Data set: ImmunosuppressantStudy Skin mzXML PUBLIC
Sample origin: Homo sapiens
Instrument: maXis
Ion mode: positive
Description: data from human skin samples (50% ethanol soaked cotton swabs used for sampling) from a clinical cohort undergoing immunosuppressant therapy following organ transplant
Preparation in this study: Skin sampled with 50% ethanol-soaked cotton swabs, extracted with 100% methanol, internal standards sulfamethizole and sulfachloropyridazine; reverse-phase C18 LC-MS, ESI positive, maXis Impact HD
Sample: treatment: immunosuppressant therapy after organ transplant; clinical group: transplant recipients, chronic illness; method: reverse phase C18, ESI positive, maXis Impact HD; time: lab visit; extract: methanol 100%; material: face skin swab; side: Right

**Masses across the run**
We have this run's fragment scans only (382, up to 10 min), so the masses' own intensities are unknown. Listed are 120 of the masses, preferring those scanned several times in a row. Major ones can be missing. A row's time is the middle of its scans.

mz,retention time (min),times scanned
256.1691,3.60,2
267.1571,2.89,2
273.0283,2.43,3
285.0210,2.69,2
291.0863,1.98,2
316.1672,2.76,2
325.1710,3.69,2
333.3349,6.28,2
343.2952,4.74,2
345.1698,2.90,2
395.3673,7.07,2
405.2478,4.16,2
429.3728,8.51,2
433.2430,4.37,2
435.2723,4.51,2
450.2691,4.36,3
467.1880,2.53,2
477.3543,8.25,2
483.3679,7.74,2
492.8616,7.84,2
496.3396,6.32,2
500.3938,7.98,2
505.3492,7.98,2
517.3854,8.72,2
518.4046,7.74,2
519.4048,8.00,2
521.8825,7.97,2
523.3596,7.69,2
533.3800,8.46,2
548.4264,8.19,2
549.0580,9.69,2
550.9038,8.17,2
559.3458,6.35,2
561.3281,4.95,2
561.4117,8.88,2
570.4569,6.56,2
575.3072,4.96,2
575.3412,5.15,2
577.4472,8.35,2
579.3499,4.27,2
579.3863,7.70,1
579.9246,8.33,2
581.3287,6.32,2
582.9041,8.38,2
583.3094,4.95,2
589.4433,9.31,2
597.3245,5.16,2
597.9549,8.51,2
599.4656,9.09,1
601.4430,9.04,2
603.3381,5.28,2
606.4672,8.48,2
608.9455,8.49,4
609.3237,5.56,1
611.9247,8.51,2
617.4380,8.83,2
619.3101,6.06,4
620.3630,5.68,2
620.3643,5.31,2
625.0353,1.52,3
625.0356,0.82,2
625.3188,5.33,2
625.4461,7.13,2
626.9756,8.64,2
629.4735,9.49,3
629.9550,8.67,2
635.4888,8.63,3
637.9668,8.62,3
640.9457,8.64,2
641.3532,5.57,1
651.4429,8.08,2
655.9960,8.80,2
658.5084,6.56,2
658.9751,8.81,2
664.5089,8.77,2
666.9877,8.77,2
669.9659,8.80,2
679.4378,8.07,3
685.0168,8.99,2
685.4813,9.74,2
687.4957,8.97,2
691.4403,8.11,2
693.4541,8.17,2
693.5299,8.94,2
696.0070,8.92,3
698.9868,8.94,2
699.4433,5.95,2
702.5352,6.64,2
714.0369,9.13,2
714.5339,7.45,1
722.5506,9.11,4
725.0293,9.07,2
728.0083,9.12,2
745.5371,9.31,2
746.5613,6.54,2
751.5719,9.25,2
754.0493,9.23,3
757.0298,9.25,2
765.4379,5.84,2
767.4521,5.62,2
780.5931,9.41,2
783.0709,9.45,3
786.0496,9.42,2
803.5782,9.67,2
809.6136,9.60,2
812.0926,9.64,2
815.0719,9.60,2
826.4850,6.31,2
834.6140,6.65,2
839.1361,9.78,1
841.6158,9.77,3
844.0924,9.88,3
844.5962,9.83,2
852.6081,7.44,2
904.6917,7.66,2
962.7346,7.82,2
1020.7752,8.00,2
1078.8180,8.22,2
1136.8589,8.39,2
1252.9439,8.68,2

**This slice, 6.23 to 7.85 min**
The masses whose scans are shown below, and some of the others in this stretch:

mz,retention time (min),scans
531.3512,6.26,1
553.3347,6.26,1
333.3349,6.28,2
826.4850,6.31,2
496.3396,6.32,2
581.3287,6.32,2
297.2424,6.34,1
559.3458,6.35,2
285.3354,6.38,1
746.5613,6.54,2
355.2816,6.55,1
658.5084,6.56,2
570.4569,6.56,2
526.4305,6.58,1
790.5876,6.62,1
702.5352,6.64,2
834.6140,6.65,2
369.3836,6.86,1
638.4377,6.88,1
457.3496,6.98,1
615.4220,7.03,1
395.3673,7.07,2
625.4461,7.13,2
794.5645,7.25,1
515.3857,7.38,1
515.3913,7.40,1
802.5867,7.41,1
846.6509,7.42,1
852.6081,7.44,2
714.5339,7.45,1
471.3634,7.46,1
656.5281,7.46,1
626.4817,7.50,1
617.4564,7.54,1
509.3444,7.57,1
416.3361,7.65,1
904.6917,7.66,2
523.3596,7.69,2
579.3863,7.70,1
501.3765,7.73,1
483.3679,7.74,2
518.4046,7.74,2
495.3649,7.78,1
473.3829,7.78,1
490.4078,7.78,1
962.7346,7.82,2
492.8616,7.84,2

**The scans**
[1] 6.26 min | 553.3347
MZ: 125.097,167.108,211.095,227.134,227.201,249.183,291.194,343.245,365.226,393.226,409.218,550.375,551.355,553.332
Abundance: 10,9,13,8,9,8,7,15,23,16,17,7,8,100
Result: Composition C28H50NaO9+; not identified further. Another ion of the same compound would help confirm this.

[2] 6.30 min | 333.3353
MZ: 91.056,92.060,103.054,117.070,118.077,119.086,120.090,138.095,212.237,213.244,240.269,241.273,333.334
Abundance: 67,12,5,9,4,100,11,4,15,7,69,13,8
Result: Low-mass fragments fit 119.086 C9H11+, 117.070 C9H9+, 103.054 C8H7+. No confident formula. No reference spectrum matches.

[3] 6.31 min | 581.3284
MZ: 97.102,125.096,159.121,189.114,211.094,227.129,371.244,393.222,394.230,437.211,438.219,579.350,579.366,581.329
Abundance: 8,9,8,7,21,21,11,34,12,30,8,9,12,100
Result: Ion formula probably C29H50NaO10+. A better scan would help confirm this.

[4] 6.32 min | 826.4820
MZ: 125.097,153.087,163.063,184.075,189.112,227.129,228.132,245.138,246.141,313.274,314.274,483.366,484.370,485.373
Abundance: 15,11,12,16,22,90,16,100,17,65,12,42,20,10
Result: No confident formula. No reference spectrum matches.

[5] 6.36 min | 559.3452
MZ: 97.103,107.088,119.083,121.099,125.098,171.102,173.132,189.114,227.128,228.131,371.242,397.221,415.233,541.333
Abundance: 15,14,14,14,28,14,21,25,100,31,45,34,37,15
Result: Ion formula probably C29H51O10+.
Peaks:
415.233: C21H35O8+
397.221: C21H33O7+
371.242: C20H35O6+
227.128: C12H19O4+
173.132: C13H17+
171.102: C9H15O3+

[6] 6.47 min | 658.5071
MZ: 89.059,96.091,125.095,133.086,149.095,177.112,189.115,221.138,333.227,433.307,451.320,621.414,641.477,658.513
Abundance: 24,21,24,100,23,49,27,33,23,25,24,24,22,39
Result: Ion formula probably C33H72NO11+. A better scan would help confirm this.
Peaks:
658.513: C33H72NO11+ (precursor)
333.227: C17H33O6+
221.138: C10H21O5+
189.115: C12H15NO+•
177.112: C8H17O4+
133.086: C6H13O3+
125.095: C8H13O+
89.059: C4H9O2+

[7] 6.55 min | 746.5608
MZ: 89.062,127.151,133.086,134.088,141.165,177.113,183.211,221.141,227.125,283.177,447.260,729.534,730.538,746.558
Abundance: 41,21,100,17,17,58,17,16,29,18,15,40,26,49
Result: C37H80NO13+; most likely C37H76O13 as [M+NH4]+. No structure assigned.
Chance of each structure for C37H76O13 [M+NH4]+:
0.35 CCCCCCCCCCCCCOCCOCCOCCOCCOCCOCCOCCOCCOCCOCCOCCOCCO
0.65 other
Peaks:
746.558: C37H80NO13+ (precursor)
729.534: C37H77O13+ (loss of NH3)
283.177: C12H27O7+
221.141: C13H19NO2+•
183.211: C13H27+
177.113: C8H17O4+
133.086: C6H13O3+

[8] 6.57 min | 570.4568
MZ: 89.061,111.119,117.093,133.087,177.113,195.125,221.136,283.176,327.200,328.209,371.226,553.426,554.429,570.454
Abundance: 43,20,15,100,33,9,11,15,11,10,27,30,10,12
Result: C29H64NO9+; most likely C29H60O9 as [M+NH4]+. No structure assigned. Likely class: Organooxygen compounds. A better scan would help confirm this.
Chance of each structure for C29H60O9 [M+NH4]+:
0.31 CCCCCCCCCCCCCOCCOCCOCCOCCOCCOCCOCCOCCO
0.04 CC(C)CCCCCCCCCCOCCOCCOCCOCCOCCOCCOCCOCCO
0.03 CCCCCCCCOCCOCCOCCOCCOCCOCCOCCOCCOCCCCC
0.03 CCCCCCCOCCOCCOCCOCCOCCOCCOCCOCCOCCCCCC
0.59 other
Peaks:
570.454: C29H64NO9+ (precursor)
371.226: C16H35O9+
327.200: C14H31O8+
283.176: C12H27O7+
177.113: C8H17O4+
133.087: C6H13O3+

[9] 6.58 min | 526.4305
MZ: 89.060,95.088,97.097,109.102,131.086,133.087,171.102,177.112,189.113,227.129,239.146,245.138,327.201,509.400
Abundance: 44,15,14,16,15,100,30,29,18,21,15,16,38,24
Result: Ion formula probably C27H60NO8+. A better scan would help confirm this.
Peaks:
327.201: C14H31O8+
245.138: C12H21O5+
227.129: C12H19O4+
189.113: C9H17O4+
171.102: C9H15O3+
131.086: C10H11+
109.102: C8H13+

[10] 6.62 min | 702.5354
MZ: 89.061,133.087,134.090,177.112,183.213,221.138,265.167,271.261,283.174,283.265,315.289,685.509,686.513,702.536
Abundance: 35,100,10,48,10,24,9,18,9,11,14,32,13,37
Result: Tentatively CCCCCCCCCCCCCOCCOCCOCCOCCOCCOCCOCCOCCOCCOCCOCCO or a related isomer (C35H72O12, [M+NH4]+). Likely class: Organooxygen compounds.
Chance of each structure for C35H72O12 [M+NH4]+:
0.41 CCCCCCCCCCCCCOCCOCCOCCOCCOCCOCCOCCOCCOCCOCCOCCO
0.07 CC(C)CCCCCCCCCCOCCOCCOCCOCCOCCOCCOCCOCCOCCOCCOCCO
0.52 other
Peaks:
702.536: C35H76NO12+ (precursor)
685.509: C35H73O12+ (loss of NH3)
315.289: C19H39O3+
283.174: C12H27O7+
221.138: C10H21O5+
177.112: C8H17O4+
133.087: C6H13O3+

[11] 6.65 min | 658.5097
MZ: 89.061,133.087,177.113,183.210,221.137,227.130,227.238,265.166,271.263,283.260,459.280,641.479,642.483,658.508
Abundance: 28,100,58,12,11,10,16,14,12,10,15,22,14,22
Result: C33H72NO11+; most likely C33H68O11 as [M+NH4]+. No structure assigned. Likely class: Organooxygen compounds.
Peaks:
658.508: C33H72NO11+ (precursor)
642.483: C32H68NO11+ (loss of CH4)
459.280: C20H43O11+
271.263: C17H35O2+
265.166: C12H25O6+
227.238: C15H31O+
227.130: C15H17NO+•
221.137: C10H21O5+
183.210: C13H27+
177.113: C8H17O4+
133.087: C6H13O3+
89.061: C4H9O2+

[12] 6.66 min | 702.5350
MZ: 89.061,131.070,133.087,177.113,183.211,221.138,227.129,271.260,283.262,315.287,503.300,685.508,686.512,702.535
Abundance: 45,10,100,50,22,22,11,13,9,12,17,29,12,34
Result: Tentatively CCCCCCCCCCCCCOCCOCCOCCOCCOCCOCCOCCOCCOCCOCCOCCO or a related isomer (C35H72O12, [M+NH4]+). Likely class: Organooxygen compounds.
Chance of each structure for C35H72O12 [M+NH4]+:
0.41 CCCCCCCCCCCCCOCCOCCOCCOCCOCCOCCOCCOCCOCCOCCOCCO
0.07 CC(C)CCCCCCCCCCOCCOCCOCCOCCOCCOCCOCCOCCOCCOCCOCCO
0.52 other
Peaks:
702.535: C35H76NO12+ (precursor)
685.508: C35H73O12+ (loss of NH3)
283.262: C18H35O2+
227.129: C12H19O4+
221.138: C10H21O5+
183.211: C13H27+
177.113: C8H17O4+
133.087: C6H13O3+
131.070: C6H11O3+

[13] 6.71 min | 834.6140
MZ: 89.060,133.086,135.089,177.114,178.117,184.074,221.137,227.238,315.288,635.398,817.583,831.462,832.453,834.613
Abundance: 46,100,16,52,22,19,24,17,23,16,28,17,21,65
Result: Composition C41H88NO15+; not identified further. A better scan would help confirm this.

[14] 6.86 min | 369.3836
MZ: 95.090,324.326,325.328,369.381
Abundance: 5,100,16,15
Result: [M+H]+ of C23H48N2O; probably Stearamidopropyl dimethylamine, CCCCCCCCCCCCCCCCCC(=O)NCCCN(C)C or a near isomer. Likely class: Fatty Acyls. A better scan would help confirm this.
Peaks:
369.381: C23H49N2O+ (precursor)
324.326: C21H42NO+ (loss of C2H7N)

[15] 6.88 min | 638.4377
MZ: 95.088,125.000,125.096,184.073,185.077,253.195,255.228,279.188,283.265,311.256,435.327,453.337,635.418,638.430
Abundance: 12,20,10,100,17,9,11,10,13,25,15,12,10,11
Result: Tentatively the lipid PS O-26:0 (C32H64NO9P, [M+H]+).
Peaks:
453.337: C23H50O6P+
253.195: C19H25+
184.073: C5H15NO4P+
125.096: C8H13O+
125.000: C2H6O4P+

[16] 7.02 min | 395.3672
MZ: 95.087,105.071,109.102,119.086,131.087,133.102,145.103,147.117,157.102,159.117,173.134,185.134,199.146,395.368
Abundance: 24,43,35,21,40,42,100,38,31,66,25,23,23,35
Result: Ion formula probably C29H47+. Likely class: Steroids and steroid derivatives.
Chance of each structure:
0.19 Ikshusterol, CCC(CCC(C)C1CCC2C3C(O)C=C4CC(O)CCC4(C)C3CCC12C)C(C)C as [M+H-2H2O]+
0.04 Stigmast-4-ene-3,6-diol, CCC(CCC(C)C1CCC2C3CC(O)C4=CC(O)CCC4(C)C3CCC12C)C(C)C as [M+H-2H2O]+
0.04 CCC(CCC(C)C1CCC2C3C=CC4=CC=CCC4(C)C3CCC12C)C(C)C as [M+H]+
0.73 other
Peaks:
395.368: C29H47+ (precursor)
159.117: C12H15+
157.102: C12H13+
147.117: C11H15+
133.102: C10H13+
119.086: C9H11+
109.102: C8H13+
105.071: C8H9+

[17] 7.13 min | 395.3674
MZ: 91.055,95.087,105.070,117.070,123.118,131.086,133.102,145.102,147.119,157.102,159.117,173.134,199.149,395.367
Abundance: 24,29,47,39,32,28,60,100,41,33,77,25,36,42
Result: Ion formula probably C29H47+.
Chance of each structure:
0.19 Ikshusterol, CCC(CCC(C)C1CCC2C3C(O)C=C4CC(O)CCC4(C)C3CCC12C)C(C)C as [M+H-2H2O]+
0.04 Stigmast-4-ene-3,6-diol, CCC(CCC(C)C1CCC2C3CC(O)C4=CC(O)CCC4(C)C3CCC12C)C(C)C as [M+H-2H2O]+
0.04 CCC(CCC(C)C1CCC2C3C=CC4=CC=CCC4(C)C3CCC12C)C(C)C as [M+H]+
0.73 other
Peaks:
395.367: C29H47+ (precursor)
199.149: C15H19+
159.117: C12H15+
145.102: C11H13+
133.102: C10H13+
131.086: C10H11+
123.118: C9H15+
117.070: C9H9+
105.070: C8H9+
95.087: C7H11+

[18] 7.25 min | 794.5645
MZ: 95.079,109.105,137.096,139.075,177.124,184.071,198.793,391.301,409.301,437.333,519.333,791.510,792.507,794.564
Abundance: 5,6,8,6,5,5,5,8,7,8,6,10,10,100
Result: Ion formula probably C45H81NO8P+. A better scan would help confirm this.

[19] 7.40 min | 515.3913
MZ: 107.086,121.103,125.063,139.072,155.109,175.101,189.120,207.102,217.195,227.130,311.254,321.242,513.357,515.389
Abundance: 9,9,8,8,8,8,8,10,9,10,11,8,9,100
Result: Ion formula probably C27H56NaO7+. Another ion of the same compound would help confirm this.

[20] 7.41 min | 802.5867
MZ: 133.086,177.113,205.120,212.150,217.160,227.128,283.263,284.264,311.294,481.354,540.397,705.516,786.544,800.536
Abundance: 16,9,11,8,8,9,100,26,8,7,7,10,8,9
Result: Tentatively CCCCCCCCCCCCCCCC(=O)OCCOCCOCCOCCOCCOCCOCCOCCOCCOCCOCCOCCO or a related isomer (C40H80O14, [M+NH4]+). A better scan would help confirm this.
Peaks:
705.516: C38H73O11+
311.294: C20H39O2+
283.263: C18H35O2+
227.128: C12H19O4+
217.160: C15H21O+
177.113: C8H17O4+
133.086: C6H13O3+

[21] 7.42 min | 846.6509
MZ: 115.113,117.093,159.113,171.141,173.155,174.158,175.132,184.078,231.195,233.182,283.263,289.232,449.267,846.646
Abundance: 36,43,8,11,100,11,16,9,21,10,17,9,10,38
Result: Ion formula probably C43H92NO14+. A better scan would help confirm this.

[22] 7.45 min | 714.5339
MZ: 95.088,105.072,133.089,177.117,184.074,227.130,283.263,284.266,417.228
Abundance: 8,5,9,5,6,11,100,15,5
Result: Tentatively CCCCCCCCCCCCCCCC(=O)OCCOCCOCCOCCOCCOCCOCCOCCOCCOCCO or a related isomer (C36H72O12, [M+NH4]+). A better scan would help confirm this.
Peaks:
283.263: C18H35O2+
227.130: C15H17NO+•

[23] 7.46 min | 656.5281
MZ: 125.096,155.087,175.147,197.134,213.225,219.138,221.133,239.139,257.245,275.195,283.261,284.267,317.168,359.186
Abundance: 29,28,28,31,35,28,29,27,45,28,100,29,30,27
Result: No confident formula. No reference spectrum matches.

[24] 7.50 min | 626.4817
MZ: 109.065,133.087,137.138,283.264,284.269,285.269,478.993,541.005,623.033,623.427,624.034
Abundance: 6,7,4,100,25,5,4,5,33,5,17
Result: Tentatively CCCCCCCCCCCCCCCC(=O)OCCOCCOCCOCCOCCOCCOCCOCCO or a related isomer (C32H64O10, [M+NH4]+). A better scan would help confirm this.
Peaks:
283.264: C18H35O2+
109.065: C7H9O+

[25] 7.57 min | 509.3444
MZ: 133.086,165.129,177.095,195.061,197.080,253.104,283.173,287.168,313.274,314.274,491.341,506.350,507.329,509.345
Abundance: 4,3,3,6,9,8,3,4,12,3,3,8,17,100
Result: Ion formula probably C29H49O7+. A better scan would help confirm this.

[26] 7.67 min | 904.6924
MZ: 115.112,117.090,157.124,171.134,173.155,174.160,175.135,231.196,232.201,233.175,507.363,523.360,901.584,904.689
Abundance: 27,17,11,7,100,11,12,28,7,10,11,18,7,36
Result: Ion formula probably C46H98NO15+. Another ion of the same compound would help confirm this.
Peaks:
904.689: C46H98NO15+ (precursor)
233.175: C12H25O4+
231.196: C13H27O3+
175.135: C12H17N+•
173.155: C10H21O2+
117.090: C6H13O2+
115.112: C7H15O+

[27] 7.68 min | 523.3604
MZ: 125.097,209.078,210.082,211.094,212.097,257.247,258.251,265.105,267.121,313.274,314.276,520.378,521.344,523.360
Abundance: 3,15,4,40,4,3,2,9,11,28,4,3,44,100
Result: Composition C28H52NaO7+; not identified further. Likely class: Glycerolipids.
Peaks:
523.360: C28H52NaO7+ (precursor)
313.274: C19H37O3+
267.121: C12H20NaO5+
265.105: C12H18NaO5+
257.247: C16H33O2+
211.094: C9H16NaO4+
209.078: C9H14NaO4+
125.097: C8H13O+

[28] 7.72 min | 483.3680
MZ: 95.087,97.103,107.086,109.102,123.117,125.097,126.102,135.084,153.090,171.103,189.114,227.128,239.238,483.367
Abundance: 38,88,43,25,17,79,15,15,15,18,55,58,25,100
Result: Ion formula probably C28H51O6+. May be an in-source fragment.
Peaks:
483.367: C28H51O6+ (precursor)
239.238: C16H31O+
227.128: C12H19O4+
125.097: C8H13O+
123.117: C9H15+
109.102: C8H13+
107.086: C8H11+
95.087: C7H11+

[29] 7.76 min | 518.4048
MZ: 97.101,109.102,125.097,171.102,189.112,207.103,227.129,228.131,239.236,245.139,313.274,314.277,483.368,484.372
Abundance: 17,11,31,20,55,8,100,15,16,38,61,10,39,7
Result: Ion formula probably C28H56NO7+.
Peaks:
483.368: C28H51O6+ (loss of H2O + NH3)
313.274: C19H37O3+
245.139: C12H21O5+
239.236: C16H31O+
227.129: C12H19O4+
207.103: C12H15O3+
189.112: C9H17O4+
171.102: C9H15O3+
125.097: C8H13O+
109.102: C8H13+
97.101: C7H13+

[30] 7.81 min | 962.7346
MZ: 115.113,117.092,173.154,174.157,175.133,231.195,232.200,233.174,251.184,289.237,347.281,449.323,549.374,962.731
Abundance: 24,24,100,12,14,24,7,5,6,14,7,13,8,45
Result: Ion formula probably C49H104NO16+.
Chance of each structure for C49H100O16 [M+NH4]+:
0.13 CCCCOCC(C)OCC(C)OCC(C)OCC(C)OCC(C)OCC(C)OCC(C)OCC(C)OCC(C)OCC(C)OCC(C)OCC(C)OCC(C)OCC(C)OCC(C)O (in silico)
0.87 other
Peaks:
962.731: C49H104NO16+ (precursor)
449.323: C27H45O5+
289.237: C16H33O4+
251.184: C12H27O5+
233.174: C12H25O4+
231.195: C13H27O3+
175.133: C9H19O3+
173.154: C10H21O2+
117.092: C6H13O2+

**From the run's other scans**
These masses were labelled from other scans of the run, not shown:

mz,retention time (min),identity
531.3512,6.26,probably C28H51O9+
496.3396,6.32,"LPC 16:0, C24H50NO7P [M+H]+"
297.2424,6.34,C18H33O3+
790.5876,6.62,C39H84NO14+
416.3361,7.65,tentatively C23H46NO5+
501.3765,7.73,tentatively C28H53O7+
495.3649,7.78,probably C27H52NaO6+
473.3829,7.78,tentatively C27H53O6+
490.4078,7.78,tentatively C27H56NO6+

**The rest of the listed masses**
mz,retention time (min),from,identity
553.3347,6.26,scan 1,probably C28H50NaO9+
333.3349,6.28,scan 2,unassigned
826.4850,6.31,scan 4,unassigned
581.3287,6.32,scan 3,tentatively C29H50NaO10+
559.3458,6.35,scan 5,tentatively C29H51O10+
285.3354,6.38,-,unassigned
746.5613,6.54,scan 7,probably C37H76O13 [M+NH4]+
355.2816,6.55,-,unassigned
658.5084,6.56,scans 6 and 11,probably C33H68O11 [M+NH4]+
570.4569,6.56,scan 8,probably C29H60O9 [M+NH4]+
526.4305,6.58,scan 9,tentatively C27H60NO8+
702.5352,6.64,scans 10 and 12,"tentatively CCCCCCCCCCCCCOCCOCCOCCOCCOCCOCCOCCOCCOCCOCCOCCO or an isomer, C35H72O12 [M+NH4]+, usually a lab contaminant"
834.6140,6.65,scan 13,probably C41H88NO15+
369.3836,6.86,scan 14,"likely Stearamidopropyl dimethylamine or an isomer, C23H48N2O [M+H]+, usually a lab contaminant"
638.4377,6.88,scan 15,"tentatively PS O-26:0, C32H64NO9P [M+H]+"
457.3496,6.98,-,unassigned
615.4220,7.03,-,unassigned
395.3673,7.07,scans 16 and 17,tentatively C29H47+
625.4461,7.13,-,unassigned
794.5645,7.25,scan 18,tentatively C45H81NO8P+
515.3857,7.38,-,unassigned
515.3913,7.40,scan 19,tentatively C27H56NaO7+
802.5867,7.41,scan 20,"tentatively CCCCCCCCCCCCCCCC(=O)OCCOCCOCCOCCOCCOCCOCCOCCOCCOCCOCCOCCO or an isomer, C40H80O14 [M+NH4]+, usually a lab contaminant"
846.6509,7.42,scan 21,tentatively C43H92NO14+
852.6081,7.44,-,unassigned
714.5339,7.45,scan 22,"tentatively CCCCCCCCCCCCCCCC(=O)OCCOCCOCCOCCOCCOCCOCCOCCOCCOCCO or an isomer, C36H72O12 [M+NH4]+, usually a lab contaminant"
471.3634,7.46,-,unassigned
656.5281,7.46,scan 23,unassigned
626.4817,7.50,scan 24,"tentatively CCCCCCCCCCCCCCCC(=O)OCCOCCOCCOCCOCCOCCOCCOCCO or an isomer, C32H64O10 [M+NH4]+, usually a lab contaminant"
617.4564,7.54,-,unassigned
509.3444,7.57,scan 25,tentatively C29H49O7+
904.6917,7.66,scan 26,tentatively C46H98NO15+
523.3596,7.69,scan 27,C28H52NaO7+
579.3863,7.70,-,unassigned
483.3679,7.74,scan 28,tentatively C28H51O6+
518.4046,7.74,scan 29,tentatively C28H56NO7+
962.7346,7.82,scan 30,tentatively C49H104NO16+
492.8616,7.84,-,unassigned